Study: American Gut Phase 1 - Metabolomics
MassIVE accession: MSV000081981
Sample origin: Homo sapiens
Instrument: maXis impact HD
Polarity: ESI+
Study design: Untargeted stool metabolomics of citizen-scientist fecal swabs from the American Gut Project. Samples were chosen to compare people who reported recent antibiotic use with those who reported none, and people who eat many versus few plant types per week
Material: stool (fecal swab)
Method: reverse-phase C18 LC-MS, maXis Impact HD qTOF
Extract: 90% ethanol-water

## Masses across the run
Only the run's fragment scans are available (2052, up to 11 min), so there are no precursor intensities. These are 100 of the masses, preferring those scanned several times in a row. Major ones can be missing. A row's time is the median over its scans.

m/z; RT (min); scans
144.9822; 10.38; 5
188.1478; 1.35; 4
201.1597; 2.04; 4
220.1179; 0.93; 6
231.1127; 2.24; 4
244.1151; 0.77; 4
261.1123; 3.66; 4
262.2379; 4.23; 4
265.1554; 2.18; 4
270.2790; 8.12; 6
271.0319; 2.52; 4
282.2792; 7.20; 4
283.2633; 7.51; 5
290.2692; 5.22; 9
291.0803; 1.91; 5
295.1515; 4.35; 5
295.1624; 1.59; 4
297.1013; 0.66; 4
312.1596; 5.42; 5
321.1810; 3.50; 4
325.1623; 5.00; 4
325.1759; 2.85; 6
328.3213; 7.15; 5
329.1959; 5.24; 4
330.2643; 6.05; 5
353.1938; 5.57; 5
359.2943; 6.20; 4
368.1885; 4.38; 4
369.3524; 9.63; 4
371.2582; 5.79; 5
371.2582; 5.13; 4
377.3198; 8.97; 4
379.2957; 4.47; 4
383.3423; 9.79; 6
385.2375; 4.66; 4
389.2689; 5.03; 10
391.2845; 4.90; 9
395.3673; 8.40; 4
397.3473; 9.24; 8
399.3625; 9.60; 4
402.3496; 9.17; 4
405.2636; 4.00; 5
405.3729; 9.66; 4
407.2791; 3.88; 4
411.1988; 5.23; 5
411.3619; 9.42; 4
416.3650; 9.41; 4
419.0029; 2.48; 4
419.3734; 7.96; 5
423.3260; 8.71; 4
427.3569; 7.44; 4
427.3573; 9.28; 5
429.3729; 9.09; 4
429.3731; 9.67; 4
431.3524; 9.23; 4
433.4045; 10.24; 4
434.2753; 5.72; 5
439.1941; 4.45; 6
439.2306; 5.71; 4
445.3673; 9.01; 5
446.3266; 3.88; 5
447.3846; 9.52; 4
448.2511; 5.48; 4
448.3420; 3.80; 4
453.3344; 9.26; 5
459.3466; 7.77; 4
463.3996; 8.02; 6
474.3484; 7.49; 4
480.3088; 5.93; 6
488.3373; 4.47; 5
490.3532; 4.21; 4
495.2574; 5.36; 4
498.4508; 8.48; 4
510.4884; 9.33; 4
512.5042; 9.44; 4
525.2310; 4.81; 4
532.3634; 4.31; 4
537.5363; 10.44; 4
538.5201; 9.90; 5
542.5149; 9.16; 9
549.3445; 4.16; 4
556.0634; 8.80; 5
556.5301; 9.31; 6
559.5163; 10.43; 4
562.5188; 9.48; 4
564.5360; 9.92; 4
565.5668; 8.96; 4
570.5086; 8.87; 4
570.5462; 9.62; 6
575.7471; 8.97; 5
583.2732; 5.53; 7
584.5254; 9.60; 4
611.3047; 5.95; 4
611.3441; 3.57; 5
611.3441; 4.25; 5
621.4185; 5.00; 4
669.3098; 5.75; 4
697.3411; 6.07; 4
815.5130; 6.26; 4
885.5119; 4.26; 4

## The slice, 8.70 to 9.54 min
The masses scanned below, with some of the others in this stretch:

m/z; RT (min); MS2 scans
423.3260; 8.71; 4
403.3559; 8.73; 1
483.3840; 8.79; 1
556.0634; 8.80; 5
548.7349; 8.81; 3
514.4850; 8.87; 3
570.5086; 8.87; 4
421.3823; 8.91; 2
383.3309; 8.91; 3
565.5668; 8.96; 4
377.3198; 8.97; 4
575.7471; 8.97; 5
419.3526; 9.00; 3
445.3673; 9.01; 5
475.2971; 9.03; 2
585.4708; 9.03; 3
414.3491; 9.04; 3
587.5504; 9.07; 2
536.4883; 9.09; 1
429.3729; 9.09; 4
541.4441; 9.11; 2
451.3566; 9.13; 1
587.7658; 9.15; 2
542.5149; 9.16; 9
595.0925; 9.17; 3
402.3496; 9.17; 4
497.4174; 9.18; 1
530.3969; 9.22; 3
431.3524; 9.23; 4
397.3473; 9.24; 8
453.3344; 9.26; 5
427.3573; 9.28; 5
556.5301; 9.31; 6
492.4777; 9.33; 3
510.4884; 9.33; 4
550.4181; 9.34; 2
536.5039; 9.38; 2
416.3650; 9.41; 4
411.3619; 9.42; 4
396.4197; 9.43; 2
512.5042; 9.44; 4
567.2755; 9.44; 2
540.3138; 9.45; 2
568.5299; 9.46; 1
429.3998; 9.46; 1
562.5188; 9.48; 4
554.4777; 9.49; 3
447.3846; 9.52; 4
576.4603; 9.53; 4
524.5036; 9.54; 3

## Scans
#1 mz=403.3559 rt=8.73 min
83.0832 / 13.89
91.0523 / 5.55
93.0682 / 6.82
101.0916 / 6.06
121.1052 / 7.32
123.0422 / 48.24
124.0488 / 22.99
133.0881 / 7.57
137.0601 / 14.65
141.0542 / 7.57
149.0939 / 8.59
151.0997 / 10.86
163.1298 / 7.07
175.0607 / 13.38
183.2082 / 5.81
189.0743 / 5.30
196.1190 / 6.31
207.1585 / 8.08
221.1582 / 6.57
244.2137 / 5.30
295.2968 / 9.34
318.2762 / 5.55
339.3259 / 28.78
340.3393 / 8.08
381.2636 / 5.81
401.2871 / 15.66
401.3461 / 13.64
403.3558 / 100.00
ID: Best ion formula, uncertain: C27H47O2+. A better scan would help confirm this.

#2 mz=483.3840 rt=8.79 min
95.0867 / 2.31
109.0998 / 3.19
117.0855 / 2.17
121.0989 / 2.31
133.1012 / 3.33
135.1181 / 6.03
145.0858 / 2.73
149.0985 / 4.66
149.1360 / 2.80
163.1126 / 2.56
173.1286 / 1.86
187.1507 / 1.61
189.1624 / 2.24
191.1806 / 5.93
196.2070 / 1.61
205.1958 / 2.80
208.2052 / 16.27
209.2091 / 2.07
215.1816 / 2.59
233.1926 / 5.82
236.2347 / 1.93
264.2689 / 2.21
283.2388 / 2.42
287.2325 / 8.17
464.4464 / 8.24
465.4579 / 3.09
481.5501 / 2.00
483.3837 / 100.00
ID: Best ion formula, uncertain: C32H51O3+. A better scan would help confirm this.

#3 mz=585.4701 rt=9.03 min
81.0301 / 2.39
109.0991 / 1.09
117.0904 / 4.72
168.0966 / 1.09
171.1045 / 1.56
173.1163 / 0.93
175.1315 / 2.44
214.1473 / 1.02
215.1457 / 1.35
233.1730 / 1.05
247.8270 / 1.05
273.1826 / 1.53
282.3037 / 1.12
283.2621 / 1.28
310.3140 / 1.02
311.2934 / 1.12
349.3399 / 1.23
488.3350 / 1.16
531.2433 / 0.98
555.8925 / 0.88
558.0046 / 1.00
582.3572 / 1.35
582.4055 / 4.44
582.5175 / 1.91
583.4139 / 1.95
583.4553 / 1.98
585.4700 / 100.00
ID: By mass alone: 173.1163 C9H17O3+, 117.0904 C6H13O2+.

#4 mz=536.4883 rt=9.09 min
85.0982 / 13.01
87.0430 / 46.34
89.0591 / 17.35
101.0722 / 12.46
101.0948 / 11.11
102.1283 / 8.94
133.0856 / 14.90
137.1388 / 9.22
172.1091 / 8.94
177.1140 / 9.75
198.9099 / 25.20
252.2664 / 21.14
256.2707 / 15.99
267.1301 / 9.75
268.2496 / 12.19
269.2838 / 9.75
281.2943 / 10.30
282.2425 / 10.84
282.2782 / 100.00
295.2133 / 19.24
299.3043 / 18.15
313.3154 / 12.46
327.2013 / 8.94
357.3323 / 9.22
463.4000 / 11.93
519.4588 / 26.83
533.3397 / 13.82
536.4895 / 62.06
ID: Best ion formula, uncertain: C30H66NO6+. (p = 0.59).
Annotated peaks:
m/z 87.0430 C4H7O2+
m/z 101.0948 C6H13O+
m/z 102.1283 C6H16N+
m/z 269.2838 C18H37O+
m/z 282.2425 C17H32NO2+
m/z 282.2782 C18H36NO+
m/z 519.4588 C30H63O6+
m/z 536.4895 precursor

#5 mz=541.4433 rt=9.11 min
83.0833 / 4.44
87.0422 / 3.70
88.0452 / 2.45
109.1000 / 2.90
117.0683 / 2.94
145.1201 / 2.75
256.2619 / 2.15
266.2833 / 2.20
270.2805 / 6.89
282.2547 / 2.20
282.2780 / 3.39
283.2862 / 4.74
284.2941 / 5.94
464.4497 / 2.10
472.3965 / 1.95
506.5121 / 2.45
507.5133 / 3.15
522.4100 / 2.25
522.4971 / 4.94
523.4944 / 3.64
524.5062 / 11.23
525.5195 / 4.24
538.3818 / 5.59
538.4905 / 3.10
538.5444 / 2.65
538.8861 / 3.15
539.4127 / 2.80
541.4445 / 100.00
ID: Best ion formula, uncertain: C30H62NaO6+. Another ion of the same compound would help confirm this.

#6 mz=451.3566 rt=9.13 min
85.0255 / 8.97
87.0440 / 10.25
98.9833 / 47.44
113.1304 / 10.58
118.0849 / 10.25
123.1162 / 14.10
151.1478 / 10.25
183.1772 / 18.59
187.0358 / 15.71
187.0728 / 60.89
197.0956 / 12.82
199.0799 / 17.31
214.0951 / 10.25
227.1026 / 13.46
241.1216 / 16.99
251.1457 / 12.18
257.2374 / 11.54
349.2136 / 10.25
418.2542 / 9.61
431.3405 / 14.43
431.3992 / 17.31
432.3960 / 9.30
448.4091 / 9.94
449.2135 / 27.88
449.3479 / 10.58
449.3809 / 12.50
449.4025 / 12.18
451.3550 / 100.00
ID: Best ion formula, uncertain: C31H47O2+. Some main peaks are unassigned, so the spectrum may be mixed.

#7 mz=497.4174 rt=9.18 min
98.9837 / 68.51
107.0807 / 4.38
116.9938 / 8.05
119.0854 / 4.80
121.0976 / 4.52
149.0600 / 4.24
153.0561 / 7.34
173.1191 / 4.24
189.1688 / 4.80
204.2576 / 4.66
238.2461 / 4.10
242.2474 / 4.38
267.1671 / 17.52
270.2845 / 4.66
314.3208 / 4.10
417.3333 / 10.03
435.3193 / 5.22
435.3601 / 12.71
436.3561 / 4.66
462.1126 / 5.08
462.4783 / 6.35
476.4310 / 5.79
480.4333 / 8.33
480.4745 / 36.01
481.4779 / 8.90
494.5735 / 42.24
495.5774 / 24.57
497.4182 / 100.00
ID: By mass alone: 119.0854 C9H11+, 107.0807 C3H11N2O2+.

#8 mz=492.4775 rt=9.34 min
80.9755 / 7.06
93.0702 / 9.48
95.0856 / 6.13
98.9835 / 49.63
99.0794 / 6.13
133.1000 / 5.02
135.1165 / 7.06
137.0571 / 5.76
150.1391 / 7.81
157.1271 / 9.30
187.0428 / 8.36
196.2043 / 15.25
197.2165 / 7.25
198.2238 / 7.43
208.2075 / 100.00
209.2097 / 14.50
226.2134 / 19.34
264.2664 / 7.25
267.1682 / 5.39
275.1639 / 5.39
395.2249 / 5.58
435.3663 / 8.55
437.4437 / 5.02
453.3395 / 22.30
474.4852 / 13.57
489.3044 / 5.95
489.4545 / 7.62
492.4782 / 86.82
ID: Best ion formula, uncertain: C32H62NO2+. A better scan would help confirm this.

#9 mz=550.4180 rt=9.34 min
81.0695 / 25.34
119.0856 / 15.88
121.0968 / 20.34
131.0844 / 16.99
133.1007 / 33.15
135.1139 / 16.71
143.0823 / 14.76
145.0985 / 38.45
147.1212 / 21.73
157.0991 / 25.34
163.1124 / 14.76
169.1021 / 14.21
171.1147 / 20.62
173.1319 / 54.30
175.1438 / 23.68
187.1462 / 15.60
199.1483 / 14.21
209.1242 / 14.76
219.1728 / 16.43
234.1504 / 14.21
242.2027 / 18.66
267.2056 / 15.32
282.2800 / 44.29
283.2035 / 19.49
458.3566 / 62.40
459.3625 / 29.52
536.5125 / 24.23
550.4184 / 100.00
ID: By mass alone: 173.1319 C13H17+, 133.1007 C10H13+, 121.0968 C4H13N2O2+, 119.0856 C9H11+, 81.0695 C6H9+.

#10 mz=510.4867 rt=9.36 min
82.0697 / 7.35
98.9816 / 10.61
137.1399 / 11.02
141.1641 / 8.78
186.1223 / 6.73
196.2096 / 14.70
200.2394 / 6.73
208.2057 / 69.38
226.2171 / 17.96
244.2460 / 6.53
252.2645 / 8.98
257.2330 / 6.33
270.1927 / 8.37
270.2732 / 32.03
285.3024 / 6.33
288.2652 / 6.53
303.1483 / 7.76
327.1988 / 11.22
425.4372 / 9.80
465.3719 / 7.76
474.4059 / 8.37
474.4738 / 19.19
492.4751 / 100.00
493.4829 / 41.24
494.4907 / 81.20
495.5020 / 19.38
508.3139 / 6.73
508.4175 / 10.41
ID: Likely formula C32H63NO3 ([M+H]+, ion C32H64NO3+).

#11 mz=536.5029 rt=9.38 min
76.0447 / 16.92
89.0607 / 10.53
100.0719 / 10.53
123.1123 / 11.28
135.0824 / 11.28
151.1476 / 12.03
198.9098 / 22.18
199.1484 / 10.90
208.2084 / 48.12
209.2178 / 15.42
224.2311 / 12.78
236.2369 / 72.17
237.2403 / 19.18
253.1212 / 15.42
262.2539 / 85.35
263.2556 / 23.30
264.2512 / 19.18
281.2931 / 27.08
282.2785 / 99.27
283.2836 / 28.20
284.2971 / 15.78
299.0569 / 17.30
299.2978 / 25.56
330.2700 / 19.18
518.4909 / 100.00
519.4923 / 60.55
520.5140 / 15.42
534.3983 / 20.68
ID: Likely formula C34H65NO3 ([M+H]+, ion C34H66NO3+).

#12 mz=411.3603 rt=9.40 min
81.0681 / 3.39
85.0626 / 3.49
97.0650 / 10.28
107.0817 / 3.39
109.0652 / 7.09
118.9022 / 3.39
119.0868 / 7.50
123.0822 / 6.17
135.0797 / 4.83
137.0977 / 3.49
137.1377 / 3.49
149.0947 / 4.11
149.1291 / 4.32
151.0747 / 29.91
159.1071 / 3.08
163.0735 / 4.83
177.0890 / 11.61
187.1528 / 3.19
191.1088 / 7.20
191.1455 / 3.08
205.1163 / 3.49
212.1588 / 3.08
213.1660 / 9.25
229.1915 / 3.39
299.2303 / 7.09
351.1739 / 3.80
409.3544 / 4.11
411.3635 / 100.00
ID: By mass alone: 135.0797 C9H11O+, 107.0817 C3H11N2O2+, 97.0650 C6H9O+.

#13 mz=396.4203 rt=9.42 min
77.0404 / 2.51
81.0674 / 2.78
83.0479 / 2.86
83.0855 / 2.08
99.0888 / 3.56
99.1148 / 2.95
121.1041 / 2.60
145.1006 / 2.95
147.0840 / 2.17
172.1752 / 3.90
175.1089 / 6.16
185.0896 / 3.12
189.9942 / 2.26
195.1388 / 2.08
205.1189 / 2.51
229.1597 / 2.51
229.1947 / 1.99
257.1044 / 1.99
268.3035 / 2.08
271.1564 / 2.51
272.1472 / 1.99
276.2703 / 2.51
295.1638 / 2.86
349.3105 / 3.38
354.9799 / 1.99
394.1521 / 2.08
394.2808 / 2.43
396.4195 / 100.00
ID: Best ion formula, uncertain: C26H54NO+. A better scan would help confirm this.

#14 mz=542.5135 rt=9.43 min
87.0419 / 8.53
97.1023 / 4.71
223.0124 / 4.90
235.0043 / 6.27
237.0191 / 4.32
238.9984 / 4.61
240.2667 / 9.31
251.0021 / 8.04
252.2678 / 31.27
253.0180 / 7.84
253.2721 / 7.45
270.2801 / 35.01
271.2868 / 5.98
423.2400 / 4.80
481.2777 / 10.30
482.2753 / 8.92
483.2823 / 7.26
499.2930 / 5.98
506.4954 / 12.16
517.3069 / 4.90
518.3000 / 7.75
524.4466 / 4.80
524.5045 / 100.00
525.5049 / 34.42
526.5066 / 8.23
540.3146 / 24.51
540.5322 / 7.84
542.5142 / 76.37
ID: The ion is C33H68NO4+. A better scan would help confirm this.

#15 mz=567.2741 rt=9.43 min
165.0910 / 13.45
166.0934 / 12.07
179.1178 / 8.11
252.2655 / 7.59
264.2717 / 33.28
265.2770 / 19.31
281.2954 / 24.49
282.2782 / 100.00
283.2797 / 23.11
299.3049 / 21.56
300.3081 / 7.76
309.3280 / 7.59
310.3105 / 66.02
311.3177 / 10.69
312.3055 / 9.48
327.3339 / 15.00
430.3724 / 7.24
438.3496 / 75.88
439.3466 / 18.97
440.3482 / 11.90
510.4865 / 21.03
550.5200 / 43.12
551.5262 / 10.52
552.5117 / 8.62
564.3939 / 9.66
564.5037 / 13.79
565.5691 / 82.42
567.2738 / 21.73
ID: By mass alone: 165.0910 C10H13O2+.

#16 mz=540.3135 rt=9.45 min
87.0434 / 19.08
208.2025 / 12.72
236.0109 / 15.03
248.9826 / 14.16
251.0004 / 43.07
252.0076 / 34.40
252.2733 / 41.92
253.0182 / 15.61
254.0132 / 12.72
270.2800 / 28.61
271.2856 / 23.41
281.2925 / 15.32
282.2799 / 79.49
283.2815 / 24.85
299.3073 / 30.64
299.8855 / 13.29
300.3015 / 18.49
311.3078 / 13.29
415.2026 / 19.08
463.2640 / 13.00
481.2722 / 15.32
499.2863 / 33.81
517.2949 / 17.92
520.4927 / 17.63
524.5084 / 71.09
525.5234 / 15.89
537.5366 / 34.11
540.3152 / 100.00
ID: By mass alone: 87.0434 C4H7O2+.

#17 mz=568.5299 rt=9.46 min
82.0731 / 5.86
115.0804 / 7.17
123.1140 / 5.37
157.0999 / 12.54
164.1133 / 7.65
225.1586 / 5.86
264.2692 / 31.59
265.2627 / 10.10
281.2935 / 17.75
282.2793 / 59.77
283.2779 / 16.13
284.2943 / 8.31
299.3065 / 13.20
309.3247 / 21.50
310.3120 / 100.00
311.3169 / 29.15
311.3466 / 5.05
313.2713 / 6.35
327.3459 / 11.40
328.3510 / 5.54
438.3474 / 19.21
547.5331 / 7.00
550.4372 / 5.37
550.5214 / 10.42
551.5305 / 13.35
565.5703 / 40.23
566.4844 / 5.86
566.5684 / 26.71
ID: Best ion formula, uncertain: C35H70NO4+.

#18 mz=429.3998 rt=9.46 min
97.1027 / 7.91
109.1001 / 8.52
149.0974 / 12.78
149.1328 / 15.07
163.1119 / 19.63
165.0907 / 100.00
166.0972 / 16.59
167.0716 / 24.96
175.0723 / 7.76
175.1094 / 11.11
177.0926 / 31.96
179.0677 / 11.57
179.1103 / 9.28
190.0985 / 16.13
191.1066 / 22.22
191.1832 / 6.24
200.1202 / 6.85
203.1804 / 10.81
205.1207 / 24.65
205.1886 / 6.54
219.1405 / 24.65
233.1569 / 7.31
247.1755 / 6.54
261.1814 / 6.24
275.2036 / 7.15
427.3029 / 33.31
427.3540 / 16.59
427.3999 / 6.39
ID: By mass alone: 166.0972 C8H12N3O+, 165.0907 C10H13O2+.

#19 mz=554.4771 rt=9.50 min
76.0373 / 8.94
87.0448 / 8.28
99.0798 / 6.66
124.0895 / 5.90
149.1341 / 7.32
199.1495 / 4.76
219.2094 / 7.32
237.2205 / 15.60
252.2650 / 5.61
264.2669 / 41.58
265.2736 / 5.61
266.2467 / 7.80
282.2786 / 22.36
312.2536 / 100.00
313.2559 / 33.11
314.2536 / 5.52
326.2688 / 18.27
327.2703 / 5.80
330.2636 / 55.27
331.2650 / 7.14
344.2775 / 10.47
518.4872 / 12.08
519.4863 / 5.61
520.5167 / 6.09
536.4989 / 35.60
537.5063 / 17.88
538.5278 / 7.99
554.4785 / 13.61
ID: The ion is C33H64NO5+.

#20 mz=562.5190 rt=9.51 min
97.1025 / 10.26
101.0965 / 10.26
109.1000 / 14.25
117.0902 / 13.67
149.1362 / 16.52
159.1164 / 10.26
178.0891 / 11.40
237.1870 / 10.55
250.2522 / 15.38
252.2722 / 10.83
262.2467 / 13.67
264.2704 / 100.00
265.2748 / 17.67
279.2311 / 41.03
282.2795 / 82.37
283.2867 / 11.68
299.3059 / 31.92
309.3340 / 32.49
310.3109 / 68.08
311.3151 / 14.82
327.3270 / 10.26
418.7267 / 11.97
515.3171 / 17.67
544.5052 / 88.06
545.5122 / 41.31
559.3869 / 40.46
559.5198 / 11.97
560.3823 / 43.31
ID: The ion is C36H68NO3+.

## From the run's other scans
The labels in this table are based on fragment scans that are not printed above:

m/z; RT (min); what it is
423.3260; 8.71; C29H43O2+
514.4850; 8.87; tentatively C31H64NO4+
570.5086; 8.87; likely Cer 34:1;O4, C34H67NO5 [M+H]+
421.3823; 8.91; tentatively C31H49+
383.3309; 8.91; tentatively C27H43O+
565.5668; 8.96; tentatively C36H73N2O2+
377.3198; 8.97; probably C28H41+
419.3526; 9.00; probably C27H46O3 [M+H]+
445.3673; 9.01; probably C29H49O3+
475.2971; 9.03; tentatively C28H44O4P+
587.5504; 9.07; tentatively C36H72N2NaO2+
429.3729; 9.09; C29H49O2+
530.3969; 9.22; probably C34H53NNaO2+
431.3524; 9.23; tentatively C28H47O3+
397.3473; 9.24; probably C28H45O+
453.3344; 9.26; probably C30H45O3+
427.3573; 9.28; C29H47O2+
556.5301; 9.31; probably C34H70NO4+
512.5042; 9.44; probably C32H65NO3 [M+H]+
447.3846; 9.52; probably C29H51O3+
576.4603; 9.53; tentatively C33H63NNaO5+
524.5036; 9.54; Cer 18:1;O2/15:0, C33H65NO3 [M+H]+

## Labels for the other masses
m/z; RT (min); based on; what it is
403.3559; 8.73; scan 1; tentatively C27H47O2+
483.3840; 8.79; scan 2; tentatively C32H51O3+
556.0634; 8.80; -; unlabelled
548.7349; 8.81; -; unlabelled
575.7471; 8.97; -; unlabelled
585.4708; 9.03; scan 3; unlabelled
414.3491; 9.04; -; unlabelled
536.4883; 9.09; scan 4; tentatively C30H66NO6+
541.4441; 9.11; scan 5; tentatively C30H62NaO6+
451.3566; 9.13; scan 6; tentatively C31H47O2+ (the spectrum may be mixed)
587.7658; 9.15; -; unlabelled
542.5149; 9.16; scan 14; probably C33H68NO4+
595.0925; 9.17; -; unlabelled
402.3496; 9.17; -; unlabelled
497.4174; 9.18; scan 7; unlabelled
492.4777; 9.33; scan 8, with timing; probably [M+H-H2O]+ of the molecule that gives 510.4884 (C32H63NO3)
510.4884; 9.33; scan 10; probably C32H63NO3 [M+H]+
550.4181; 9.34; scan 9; unlabelled
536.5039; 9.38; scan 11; probably C34H65NO3 [M+H]+
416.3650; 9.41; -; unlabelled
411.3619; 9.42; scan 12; unlabelled
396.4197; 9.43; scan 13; tentatively C26H54NO+
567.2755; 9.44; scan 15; unlabelled
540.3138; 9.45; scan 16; unlabelled
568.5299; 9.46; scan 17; tentatively C35H70NO4+
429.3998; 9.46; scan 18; unlabelled
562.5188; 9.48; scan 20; probably C36H68NO3+
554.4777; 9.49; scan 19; probably C33H64NO5+

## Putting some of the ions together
- At 9.33 min, 2 masses probably come from one molecule, C32H63NO3: 510.4884 [M+H]+ and 492.4777 [M+H-H2O]+.